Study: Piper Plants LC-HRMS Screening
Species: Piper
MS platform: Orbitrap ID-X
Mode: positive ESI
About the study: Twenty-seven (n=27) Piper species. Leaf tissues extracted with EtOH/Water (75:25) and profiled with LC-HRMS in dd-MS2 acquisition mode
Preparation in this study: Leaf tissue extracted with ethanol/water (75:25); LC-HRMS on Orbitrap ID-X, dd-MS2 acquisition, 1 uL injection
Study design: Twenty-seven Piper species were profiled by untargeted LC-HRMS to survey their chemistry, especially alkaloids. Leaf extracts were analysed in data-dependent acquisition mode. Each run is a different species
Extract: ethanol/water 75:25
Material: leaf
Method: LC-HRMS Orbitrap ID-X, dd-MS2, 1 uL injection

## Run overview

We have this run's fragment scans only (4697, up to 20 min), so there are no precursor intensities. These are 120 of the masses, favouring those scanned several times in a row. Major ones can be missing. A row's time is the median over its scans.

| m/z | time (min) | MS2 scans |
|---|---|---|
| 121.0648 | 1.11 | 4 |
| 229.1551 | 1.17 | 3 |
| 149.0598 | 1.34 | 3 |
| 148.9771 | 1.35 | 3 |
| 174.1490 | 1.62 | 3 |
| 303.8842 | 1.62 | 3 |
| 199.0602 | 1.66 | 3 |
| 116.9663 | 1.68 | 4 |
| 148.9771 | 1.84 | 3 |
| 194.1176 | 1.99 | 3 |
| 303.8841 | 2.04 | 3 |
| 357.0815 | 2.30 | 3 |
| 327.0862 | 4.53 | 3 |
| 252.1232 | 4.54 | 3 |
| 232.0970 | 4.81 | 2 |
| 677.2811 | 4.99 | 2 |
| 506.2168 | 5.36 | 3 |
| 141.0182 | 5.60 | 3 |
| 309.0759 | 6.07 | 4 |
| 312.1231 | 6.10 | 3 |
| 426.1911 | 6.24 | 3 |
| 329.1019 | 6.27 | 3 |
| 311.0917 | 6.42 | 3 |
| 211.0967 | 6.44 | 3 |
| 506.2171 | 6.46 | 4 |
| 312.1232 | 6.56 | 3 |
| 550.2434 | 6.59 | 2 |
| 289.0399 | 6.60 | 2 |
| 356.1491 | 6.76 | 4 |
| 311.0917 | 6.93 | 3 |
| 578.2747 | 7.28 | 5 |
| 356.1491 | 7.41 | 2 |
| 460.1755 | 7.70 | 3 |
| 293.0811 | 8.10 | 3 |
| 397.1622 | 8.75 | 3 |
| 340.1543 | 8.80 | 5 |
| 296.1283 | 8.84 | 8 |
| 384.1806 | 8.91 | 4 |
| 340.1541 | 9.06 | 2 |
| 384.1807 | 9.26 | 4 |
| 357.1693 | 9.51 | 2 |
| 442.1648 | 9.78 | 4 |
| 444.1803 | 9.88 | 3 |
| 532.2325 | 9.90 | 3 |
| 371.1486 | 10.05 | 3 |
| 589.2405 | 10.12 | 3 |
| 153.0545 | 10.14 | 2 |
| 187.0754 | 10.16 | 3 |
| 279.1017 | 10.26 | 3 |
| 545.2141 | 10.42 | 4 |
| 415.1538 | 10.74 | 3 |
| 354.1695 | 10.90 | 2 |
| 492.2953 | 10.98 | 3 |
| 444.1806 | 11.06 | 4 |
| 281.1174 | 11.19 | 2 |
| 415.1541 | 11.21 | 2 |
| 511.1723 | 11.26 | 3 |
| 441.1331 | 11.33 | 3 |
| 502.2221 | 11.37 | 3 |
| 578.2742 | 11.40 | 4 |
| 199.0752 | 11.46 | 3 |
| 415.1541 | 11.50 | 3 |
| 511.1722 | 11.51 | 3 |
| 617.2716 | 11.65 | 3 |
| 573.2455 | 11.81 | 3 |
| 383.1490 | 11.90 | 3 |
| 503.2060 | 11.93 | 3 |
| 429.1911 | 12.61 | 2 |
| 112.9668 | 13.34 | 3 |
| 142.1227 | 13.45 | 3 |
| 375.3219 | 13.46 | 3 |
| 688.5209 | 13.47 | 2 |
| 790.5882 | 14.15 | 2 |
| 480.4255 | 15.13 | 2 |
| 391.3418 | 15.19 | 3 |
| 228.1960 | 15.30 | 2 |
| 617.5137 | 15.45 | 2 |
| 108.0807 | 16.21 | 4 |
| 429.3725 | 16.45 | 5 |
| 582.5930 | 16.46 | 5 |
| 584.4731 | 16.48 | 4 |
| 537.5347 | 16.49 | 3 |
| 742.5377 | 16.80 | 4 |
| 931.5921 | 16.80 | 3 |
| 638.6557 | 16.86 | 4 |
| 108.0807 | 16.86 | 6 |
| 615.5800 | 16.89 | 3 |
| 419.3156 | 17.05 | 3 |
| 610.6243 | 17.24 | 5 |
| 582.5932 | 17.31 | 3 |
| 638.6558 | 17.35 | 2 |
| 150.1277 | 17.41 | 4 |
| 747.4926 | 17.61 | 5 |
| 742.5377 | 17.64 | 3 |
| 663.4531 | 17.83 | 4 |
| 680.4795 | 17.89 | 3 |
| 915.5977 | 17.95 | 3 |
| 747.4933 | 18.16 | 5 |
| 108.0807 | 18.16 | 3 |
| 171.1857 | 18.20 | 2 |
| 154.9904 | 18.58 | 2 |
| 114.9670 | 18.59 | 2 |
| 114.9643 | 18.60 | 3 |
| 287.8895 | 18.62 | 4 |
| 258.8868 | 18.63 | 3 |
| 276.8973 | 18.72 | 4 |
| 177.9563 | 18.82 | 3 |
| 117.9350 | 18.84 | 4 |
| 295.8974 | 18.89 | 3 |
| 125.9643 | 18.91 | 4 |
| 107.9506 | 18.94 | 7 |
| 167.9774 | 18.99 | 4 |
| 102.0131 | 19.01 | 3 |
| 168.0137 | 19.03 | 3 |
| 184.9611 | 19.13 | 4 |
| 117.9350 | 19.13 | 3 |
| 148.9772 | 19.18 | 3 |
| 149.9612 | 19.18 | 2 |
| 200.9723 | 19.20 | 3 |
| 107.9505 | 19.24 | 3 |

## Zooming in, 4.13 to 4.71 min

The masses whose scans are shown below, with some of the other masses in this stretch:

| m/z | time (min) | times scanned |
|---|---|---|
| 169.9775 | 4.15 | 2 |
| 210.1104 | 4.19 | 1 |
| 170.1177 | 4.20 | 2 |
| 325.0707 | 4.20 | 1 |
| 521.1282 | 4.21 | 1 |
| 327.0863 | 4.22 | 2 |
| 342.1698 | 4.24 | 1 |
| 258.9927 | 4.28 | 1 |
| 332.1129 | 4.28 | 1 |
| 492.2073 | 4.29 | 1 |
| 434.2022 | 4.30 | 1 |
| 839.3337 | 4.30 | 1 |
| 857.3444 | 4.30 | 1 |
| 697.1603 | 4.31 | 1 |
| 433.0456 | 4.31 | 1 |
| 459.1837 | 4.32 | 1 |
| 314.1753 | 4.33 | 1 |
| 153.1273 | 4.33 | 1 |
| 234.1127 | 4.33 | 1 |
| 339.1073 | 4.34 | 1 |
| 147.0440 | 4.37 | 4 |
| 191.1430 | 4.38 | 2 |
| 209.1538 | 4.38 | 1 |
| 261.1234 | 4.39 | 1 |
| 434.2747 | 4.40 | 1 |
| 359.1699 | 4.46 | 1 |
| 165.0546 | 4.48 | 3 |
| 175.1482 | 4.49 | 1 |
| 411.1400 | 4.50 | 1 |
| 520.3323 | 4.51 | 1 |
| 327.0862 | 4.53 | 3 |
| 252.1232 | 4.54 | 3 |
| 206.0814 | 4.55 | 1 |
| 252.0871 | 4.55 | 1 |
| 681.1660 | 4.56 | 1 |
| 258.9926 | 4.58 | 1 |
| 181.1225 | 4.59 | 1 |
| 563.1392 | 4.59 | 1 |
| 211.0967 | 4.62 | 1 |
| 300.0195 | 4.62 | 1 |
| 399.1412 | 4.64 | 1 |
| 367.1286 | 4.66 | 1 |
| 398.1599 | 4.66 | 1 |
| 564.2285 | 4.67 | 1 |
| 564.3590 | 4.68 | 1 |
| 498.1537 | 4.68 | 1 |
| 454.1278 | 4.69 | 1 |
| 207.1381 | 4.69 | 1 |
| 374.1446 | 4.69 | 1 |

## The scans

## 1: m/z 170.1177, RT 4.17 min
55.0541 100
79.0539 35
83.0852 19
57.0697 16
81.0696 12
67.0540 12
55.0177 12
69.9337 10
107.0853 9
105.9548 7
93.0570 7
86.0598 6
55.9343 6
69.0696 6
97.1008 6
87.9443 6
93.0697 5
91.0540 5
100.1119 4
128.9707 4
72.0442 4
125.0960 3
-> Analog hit: Azelaic acid | O=C(O)CCCCCCCC(=O)O | [M+H-H2O]+ | delta -0.9840 | +HN -O. That gives C9H16NO2+. Likely change: O replaced by NH (such as acid to amide). Treat the relationship as a lead only.
Assigned peaks:
  125.0960 C8H13O+ (loss of CH3NO)
  107.0853 C8H11+ (loss of CH5NO2)
  100.1119 C6H14N+ (loss of C3H2O2)
  97.1008 C7H13+ (loss of C2H3NO2)
  93.0697 C7H9+ (loss of C2H7NO2)
  91.0540 C7H7+
  86.0598 C4H8NO+ (loss of C5H8O)
  83.0852 C6H11+ (loss of C3H5NO2)
  81.0696 C6H9+ (loss of C3H7NO2)
  79.0539 C6H7+ (loss of C3H9NO2)
  72.0442 C3H6NO+ (loss of C6H10O)
  69.0696 C5H9+
  67.0540 C5H7+
  55.0541 C4H7+
  55.0177 C3H3O+

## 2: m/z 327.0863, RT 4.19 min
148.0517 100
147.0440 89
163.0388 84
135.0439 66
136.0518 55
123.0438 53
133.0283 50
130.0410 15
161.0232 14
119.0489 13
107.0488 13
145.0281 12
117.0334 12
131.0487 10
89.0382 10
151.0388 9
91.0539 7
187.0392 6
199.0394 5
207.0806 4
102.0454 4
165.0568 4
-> C18H15O6+; most likely C18H14O6 as [M+H]+. No structure assigned.
Assigned peaks:
  207.0806 C15H11O+
  199.0394 C12H7O3+
  187.0392 C11H7O3+
  163.0388 C9H7O3+
  161.0232 C9H5O3+
  151.0388 C8H7O3+
  148.0517 C9H8O2+•
  147.0440 C9H7O2+
  145.0281 C9H5O2+
  136.0518 C8H8O2+•
  135.0439 C8H7O2+
  133.0283 C8H5O2+
  131.0487 C9H7O+
  130.0410 C9H6O+•
  123.0438 C7H7O2+
  119.0489 C8H7O+
  117.0334 C8H5O+
  107.0488 C7H7O+
  91.0539 C7H7+
  89.0382 C7H5+

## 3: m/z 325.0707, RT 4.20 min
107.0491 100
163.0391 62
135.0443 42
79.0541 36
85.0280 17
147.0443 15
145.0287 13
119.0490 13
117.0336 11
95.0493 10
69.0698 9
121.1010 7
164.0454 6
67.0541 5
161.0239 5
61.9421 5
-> Ion formula C18H13O6+; adduct and structure open.
Assigned peaks:
  163.0391 C9H7O3+
  161.0239 C9H5O3+
  147.0443 C9H7O2+
  145.0287 C9H5O2+
  135.0443 C8H7O2+
  119.0490 C8H7O+
  117.0336 C8H5O+
  107.0491 C7H7O+
  95.0493 C6H7O+
  85.0280 C4H5O2+
  79.0541 C6H7+

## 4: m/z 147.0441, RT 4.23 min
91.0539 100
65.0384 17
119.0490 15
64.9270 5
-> Ion formula C9H7O2+; adduct and structure open.
Assigned peaks:
  119.0490 C8H7O+ (loss of CO)
  91.0539 C7H7+ (loss of C2O2)
  65.0384 C5H5+ (loss of C4H2O2)

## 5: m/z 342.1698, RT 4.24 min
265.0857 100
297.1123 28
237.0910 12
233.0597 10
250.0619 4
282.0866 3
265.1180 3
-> Ion formula C20H24NO4+; adduct and structure open. Likely class: Aporphines.
Assigned peaks:
  297.1123 C18H17O4+ (loss of C2H7N)
  265.0857 C17H13O3+
  237.0910 C16H13O2+

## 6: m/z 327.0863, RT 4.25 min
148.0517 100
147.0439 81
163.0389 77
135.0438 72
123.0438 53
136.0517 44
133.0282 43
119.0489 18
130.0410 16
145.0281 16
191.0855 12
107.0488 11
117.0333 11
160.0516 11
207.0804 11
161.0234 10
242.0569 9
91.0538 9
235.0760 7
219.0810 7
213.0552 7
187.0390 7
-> C18H15O6+; most likely C18H14O6 as [M+H]+. No structure assigned.
Assigned peaks:
  219.0810 C16H11O+
  207.0804 C15H11O+
  191.0855 C15H11+
  187.0390 C11H7O3+
  163.0389 C9H7O3+
  161.0234 C9H5O3+
  160.0516 C10H8O2+•
  148.0517 C9H8O2+•
  147.0439 C9H7O2+
  145.0281 C9H5O2+
  136.0517 C8H8O2+•
  135.0438 C8H7O2+
  133.0282 C8H5O2+
  130.0410 C9H6O+•
  123.0438 C7H7O2+
  119.0489 C8H7O+
  117.0333 C8H5O+
  107.0488 C7H7O+
  91.0538 C7H7+

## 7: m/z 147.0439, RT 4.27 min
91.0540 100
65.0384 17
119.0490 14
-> Ion formula C9H7O2+; adduct and structure open.
Assigned peaks:
  119.0490 C8H7O+ (loss of CO)
  91.0540 C7H7+ (loss of C2O2)
  65.0384 C5H5+ (loss of C4H2O2)

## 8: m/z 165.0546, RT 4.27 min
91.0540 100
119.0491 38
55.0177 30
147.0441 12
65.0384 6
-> Ion formula C9H9O3+; adduct and structure open. Likely class: Cinnamic acids and derivatives.
Assigned peaks:
  147.0441 C9H7O2+ (loss of H2O)
  119.0491 C8H7O+ (loss of CH2O2)
  91.0540 C7H7+ (loss of C2H2O3)
  65.0384 C5H5+
  55.0177 C3H3O+

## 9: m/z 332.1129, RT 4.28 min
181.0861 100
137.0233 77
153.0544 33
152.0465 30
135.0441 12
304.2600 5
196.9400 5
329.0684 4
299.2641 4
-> Tentative composition C17H18NO6+.
Assigned peaks:
  181.0861 C10H13O3+
  153.0544 C8H9O3+
  152.0465 C8H8O3+•
  137.0233 C7H5O3+
  135.0441 C8H7O2+

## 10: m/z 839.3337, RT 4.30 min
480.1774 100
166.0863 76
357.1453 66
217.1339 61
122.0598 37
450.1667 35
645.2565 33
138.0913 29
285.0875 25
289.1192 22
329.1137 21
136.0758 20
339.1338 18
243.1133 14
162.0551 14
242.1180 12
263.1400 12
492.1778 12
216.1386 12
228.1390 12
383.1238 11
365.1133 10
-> C41H51N4O15+; most likely C41H50N4O15 as [M+H]+. No structure assigned. Likely class: Tetrapyrroles and derivatives.
Assigned peaks:
  645.2565 C39H37N2O7+
  339.1338 C19H19N2O4+
  242.1180 C15H16NO2+
  217.1339 C13H17N2O+
  216.1386 C14H18NO+
  166.0863 C9H12NO2+
  162.0551 C9H8NO2+
  138.0913 C8H12NO+
  136.0758 C8H10NO+
  122.0598 C7H8NO+
Ranked candidates for C41H50N4O15 [M+H]+:
  11% Ep-PxB-2, COC(=O)C1C(=O)c2c([nH]c(Cc3[nH]c(C=O)c(C)c3CCOC3OC(CO)C(O)C(O)C3O)c2C)C1c1[nH]c(C=C2NC(=O)C(C(O)CO)=C2C)c(C)c1CCC(=O)O
  89% none of these

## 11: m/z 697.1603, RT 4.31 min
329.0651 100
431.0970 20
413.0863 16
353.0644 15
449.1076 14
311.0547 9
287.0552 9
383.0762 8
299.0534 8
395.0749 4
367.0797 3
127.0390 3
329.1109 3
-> C30H33O19+; most likely C30H32O19 as [M+H]+. No structure assigned. Likely class: Flavonoids.
Assigned peaks:
  449.1076 C21H21O11+
  431.0970 C21H19O10+
  413.0863 C21H17O9+
  395.0749 C21H15O8+
  383.0762 C20H15O8+
  353.0644 C19H13O7+
  329.0651 C17H13O7+
  311.0547 C17H11O6+
  299.0534 C16H11O6+
  287.0552 C15H11O6+
Ranked candidates for C30H32O19 [M+H]+:
  15% O=C(O)CC(=O)OCC1OC(OC2C(c3c(O)cc(O)c4c(=O)cc(-c5ccc(O)c(O)c5)oc34)OC(CO)C(O)C2O)C(O)C(O)C1O (in silico)
  85% none of these

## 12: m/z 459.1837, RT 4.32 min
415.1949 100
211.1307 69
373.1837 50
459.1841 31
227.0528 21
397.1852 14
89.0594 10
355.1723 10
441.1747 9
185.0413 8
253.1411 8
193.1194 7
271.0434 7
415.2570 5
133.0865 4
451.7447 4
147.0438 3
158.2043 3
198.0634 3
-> C19H32NaO11+; most likely C19H32O11 as [M+Na]+. No structure assigned.

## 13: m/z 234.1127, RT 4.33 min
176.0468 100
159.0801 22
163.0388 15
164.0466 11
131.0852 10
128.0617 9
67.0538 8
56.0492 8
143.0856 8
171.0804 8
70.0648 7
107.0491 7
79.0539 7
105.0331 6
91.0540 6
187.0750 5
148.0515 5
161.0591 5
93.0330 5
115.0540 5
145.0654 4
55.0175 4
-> Tentative composition C13H16NO3+.
Assigned peaks:
  187.0750 C12H11O2+ (loss of CH5NO)
  176.0468 C10H8O3+•
  171.0804 C12H11O+ (loss of CH5NO2)
  164.0466 C9H8O3+•
  163.0388 C9H7O3+ (loss of C4H9N)
  161.0591 C10H9O2+ (loss of C3H7NO)
  159.0801 C11H11O+ (loss of C2H5NO2)
  145.0654 C10H9O+ (loss of C3H7NO2)
  143.0856 C11H11+ (loss of C2H5NO3)
  131.0852 C10H11+
  115.0540 C9H7+
  107.0491 C7H7O+
  105.0331 C7H5O+
  93.0330 C6H5O+
  91.0540 C7H7+
  79.0539 C6H7+
  70.0648 C4H8N+
  67.0538 C5H7+
  56.0492 C3H6N+

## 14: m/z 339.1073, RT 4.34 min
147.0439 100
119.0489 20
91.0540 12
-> Ion formula C16H19O8+; adduct and structure open.
Assigned peaks:
  147.0439 C9H7O2+
  119.0489 C8H7O+
  91.0540 C7H7+

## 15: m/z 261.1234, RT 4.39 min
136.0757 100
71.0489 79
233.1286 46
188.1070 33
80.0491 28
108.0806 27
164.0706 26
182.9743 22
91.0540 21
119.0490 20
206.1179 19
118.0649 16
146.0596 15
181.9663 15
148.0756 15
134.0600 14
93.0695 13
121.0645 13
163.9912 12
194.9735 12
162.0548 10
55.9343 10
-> C14H17N2O3+; most likely C14H16N2O3 as [M+H]+. No structure assigned.
Assigned peaks:
  233.1286 C13H17N2O2+ (loss of CO)
  206.1179 C12H16NO2+ (loss of C2HNO)
  188.1070 C12H14NO+ (loss of C2H3NO2)
  164.0706 C9H10NO2+ (loss of C5H7NO)
  162.0548 C9H8NO2+ (loss of C5H9NO)
  148.0756 C9H10NO+
  146.0596 C9H8NO+
  136.0757 C8H10NO+
  134.0600 C8H8NO+
  121.0645 C8H9O+
  119.0490 C8H7O+
  118.0649 C8H8N+
  108.0806 C7H10N+
  93.0695 C7H9+
  91.0540 C7H7+
  80.0491 C5H6N+
  71.0489 C4H7O+

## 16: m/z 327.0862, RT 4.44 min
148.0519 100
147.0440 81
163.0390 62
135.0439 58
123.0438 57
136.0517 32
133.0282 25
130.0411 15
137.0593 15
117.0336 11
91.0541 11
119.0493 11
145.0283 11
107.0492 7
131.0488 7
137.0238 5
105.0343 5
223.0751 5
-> C18H15O6+; most likely C18H14O6 as [M+H]+. No structure assigned.
Assigned peaks:
  223.0751 C15H11O2+
  163.0390 C9H7O3+
  148.0519 C9H8O2+•
  147.0440 C9H7O2+
  145.0283 C9H5O2+
  137.0593 C8H9O2+
  137.0238 C7H5O3+
  136.0517 C8H8O2+•
  135.0439 C8H7O2+
  133.0282 C8H5O2+
  131.0488 C9H7O+
  130.0411 C9H6O+•
  123.0438 C7H7O2+
  119.0493 C8H7O+
  117.0336 C8H5O+
  107.0492 C7H7O+
  91.0541 C7H7+

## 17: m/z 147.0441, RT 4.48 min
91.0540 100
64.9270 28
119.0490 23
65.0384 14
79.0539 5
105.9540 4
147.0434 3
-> Ion formula C9H7O2+; adduct and structure open.
Assigned peaks:
  147.0434 precursor
  119.0490 C8H7O+ (loss of CO)
  91.0540 C7H7+ (loss of C2O2)
  65.0384 C5H5+ (loss of C4H2O2)

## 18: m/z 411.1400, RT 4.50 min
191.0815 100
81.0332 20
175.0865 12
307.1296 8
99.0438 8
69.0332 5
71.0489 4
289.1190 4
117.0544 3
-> C18H23N2O9+; most likely C18H22N2O9 as [M+H]+. No structure assigned. Likely class: Diazanaphthalenes.
Assigned peaks:
  191.0815 C10H11N2O2+
  175.0865 C10H11N2O+
  99.0438 C5H7O2+
  81.0332 C5H5O+
  71.0489 C4H7O+
  69.0332 C4H5O+
Ranked candidates for C18H22N2O9 [M+H]+:
  19% Cc1cc2[nH]c(=O)c(=O)n(CC(O)C(O)C(O)COC(=O)CC(=O)O)c2cc1C (in silico)
  81% none of these

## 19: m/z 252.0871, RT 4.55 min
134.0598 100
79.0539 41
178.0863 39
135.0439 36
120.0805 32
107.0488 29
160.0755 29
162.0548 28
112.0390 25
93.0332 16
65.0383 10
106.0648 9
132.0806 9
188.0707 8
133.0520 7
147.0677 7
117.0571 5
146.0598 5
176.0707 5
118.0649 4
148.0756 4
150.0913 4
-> C12H14NO5+; most likely C12H13NO5 as [M+H]+. No structure assigned.
Assigned peaks:
  188.0707 C11H10NO2+ (loss of CH2O2 + H2O)
  178.0863 C10H12NO2+ (loss of C2H2O3)
  176.0707 C10H10NO2+ (loss of C2H4O3)
  162.0548 C9H8NO2+ (loss of C3H6O3)
  160.0755 C10H10NO+ (loss of C2H4O4)
  148.0756 C9H10NO+
  146.0598 C9H8NO+
  135.0439 C8H7O2+
  134.0598 C8H8NO+
  132.0806 C9H10N+
  120.0805 C8H10N+
  118.0649 C8H8N+
  112.0390 C5H6NO2+
  107.0488 C7H7O+
  106.0648 C7H8N+
  93.0332 C6H5O+
  79.0539 C6H7+
  65.0383 C5H5+

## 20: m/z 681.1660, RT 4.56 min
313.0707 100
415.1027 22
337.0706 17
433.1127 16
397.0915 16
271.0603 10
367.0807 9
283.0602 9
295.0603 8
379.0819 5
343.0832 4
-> C30H33O18+; most likely C30H32O18 as [M+H]+. No structure assigned.
Assigned peaks:
  433.1127 C21H21O10+
  415.1027 C21H19O9+
  397.0915 C21H17O8+
  367.0807 C20H15O7+
  337.0706 C19H13O6+
  313.0707 C17H13O6+
  295.0603 C17H11O5+
  283.0602 C16H11O5+
  271.0603 C15H11O5+
Ranked candidates for C30H32O18 [M+H]+:
  15% O=C(O)CC(=O)OCC1OC(OC2C(c3c(O)cc(O)c4c(=O)cc(-c5ccc(O)cc5)oc34)OC(CO)C(O)C2O)C(O)C(O)C1O (in silico)
  4% O=C(O)CC(=O)OCC1OC(Oc2cc(O)c3c(=O)c(-c4ccc(O)cc4)coc3c2C2OC(CO)C(O)C(O)C2O)C(O)C(O)C1O
  81% none of these

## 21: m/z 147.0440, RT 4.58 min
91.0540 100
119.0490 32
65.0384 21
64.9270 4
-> Ion formula C9H7O2+; adduct and structure open.
Assigned peaks:
  119.0490 C8H7O+ (loss of CO)
  91.0540 C7H7+ (loss of C2O2)
  65.0384 C5H5+ (loss of C4H2O2)

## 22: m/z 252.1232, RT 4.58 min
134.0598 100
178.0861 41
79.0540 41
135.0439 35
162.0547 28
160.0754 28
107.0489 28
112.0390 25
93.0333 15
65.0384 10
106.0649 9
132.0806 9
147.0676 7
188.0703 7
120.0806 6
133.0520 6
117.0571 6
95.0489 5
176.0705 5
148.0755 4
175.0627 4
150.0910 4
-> C13H18NO4+; most likely C13H17NO4 as [M+H]+. No structure assigned.
Assigned peaks:
  188.0703 C11H10NO2+
  178.0861 C10H12NO2+ (loss of C3H6O2)
  176.0705 C10H10NO2+ (loss of C3H8O2)
  162.0547 C9H8NO2+ (loss of C4H10O2)
  160.0754 C10H10NO+ (loss of C3H8O3)
  148.0755 C9H10NO+
  135.0439 C8H7O2+
  134.0598 C8H8NO+
  132.0806 C9H10N+
  120.0806 C8H10N+
  112.0390 C5H6NO2+
  107.0489 C7H7O+
  106.0649 C7H8N+
  95.0489 C6H7O+
  93.0333 C6H5O+
  79.0540 C6H7+
  65.0384 C5H5+

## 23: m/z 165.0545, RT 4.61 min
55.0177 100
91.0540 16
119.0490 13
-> Ion formula C9H9O3+; adduct and structure open.
Assigned peaks:
  119.0490 C8H7O+ (loss of CH2O2)
  91.0540 C7H7+ (loss of C2H2O3)
  55.0177 C3H3O+

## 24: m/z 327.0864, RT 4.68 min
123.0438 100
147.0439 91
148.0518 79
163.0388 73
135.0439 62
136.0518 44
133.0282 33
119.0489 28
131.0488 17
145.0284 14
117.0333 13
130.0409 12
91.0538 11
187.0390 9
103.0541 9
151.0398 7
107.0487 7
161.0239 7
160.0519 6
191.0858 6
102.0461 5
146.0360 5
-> C18H15O6+; most likely C18H14O6 as [M+H]+. No structure assigned.
Assigned peaks:
  191.0858 C15H11+
  187.0390 C11H7O3+
  163.0388 C9H7O3+
  161.0239 C9H5O3+
  148.0518 C9H8O2+•
  147.0439 C9H7O2+
  145.0284 C9H5O2+
  136.0518 C8H8O2+•
  135.0439 C8H7O2+
  133.0282 C8H5O2+
  131.0488 C9H7O+
  130.0409 C9H6O+•
  123.0438 C7H7O2+
  119.0489 C8H7O+
  117.0333 C8H5O+
  107.0487 C7H7O+
  103.0541 C8H7+
  91.0538 C7H7+

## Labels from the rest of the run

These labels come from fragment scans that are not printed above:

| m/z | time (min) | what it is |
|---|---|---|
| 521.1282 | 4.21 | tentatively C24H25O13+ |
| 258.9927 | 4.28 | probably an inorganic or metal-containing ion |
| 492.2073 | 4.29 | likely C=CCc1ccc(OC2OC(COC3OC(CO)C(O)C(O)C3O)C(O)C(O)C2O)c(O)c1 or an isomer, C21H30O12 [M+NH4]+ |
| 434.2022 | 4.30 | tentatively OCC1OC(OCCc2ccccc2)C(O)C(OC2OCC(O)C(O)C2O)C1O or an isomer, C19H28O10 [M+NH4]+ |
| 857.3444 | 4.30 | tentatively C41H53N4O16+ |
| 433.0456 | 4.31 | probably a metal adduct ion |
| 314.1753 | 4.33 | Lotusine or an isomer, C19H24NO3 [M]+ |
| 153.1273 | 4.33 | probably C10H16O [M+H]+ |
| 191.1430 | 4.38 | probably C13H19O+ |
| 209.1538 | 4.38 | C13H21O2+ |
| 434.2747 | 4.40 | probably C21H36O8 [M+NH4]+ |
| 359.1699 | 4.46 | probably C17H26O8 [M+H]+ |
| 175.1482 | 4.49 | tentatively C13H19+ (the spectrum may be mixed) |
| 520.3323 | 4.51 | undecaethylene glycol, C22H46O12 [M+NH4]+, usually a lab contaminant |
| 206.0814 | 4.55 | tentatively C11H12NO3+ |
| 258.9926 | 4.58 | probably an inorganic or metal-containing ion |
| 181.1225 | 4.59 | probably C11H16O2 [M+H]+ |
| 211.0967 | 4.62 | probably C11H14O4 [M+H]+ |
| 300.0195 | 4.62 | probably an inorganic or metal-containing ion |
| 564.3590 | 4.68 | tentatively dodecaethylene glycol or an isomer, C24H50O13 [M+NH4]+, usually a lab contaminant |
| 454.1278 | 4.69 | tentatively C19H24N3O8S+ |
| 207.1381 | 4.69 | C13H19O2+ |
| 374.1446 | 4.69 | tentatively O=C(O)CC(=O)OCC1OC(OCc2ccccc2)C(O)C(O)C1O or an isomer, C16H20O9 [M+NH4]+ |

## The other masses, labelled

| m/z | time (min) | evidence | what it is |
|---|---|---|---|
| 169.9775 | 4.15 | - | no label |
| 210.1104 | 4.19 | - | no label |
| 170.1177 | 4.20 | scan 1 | C9H16NO2+ |
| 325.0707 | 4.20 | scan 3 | C18H13O6+ |
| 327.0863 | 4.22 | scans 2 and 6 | probably C18H14O6 [M+H]+ |
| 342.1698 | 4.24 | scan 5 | C20H24NO4+ |
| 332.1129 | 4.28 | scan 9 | tentatively C17H18NO6+ |
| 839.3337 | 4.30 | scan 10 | probably C41H50N4O15 [M+H]+ |
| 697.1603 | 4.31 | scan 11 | probably C30H32O19 [M+H]+ |
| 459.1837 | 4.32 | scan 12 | probably C19H32O11 [M+Na]+ |
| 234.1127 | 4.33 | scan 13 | tentatively C13H16NO3+ |
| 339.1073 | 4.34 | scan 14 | C16H19O8+ |
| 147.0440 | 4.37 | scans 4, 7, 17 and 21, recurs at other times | C9H7O2+ (perhaps background, or a peak's tail) |
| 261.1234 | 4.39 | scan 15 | probably C14H16N2O3 [M+H]+ |
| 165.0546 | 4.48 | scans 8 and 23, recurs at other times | C9H9O3+ (perhaps background, or a peak's tail) |
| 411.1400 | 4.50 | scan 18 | probably C18H22N2O9 [M+H]+ |
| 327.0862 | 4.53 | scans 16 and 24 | probably C18H14O6 [M+H]+ |
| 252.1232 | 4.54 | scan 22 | probably C13H17NO4 [M+H]+ |
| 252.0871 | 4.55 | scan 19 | probably C12H13NO5 [M+H]+ |
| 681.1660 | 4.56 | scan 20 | probably C30H32O18 [M+H]+ |
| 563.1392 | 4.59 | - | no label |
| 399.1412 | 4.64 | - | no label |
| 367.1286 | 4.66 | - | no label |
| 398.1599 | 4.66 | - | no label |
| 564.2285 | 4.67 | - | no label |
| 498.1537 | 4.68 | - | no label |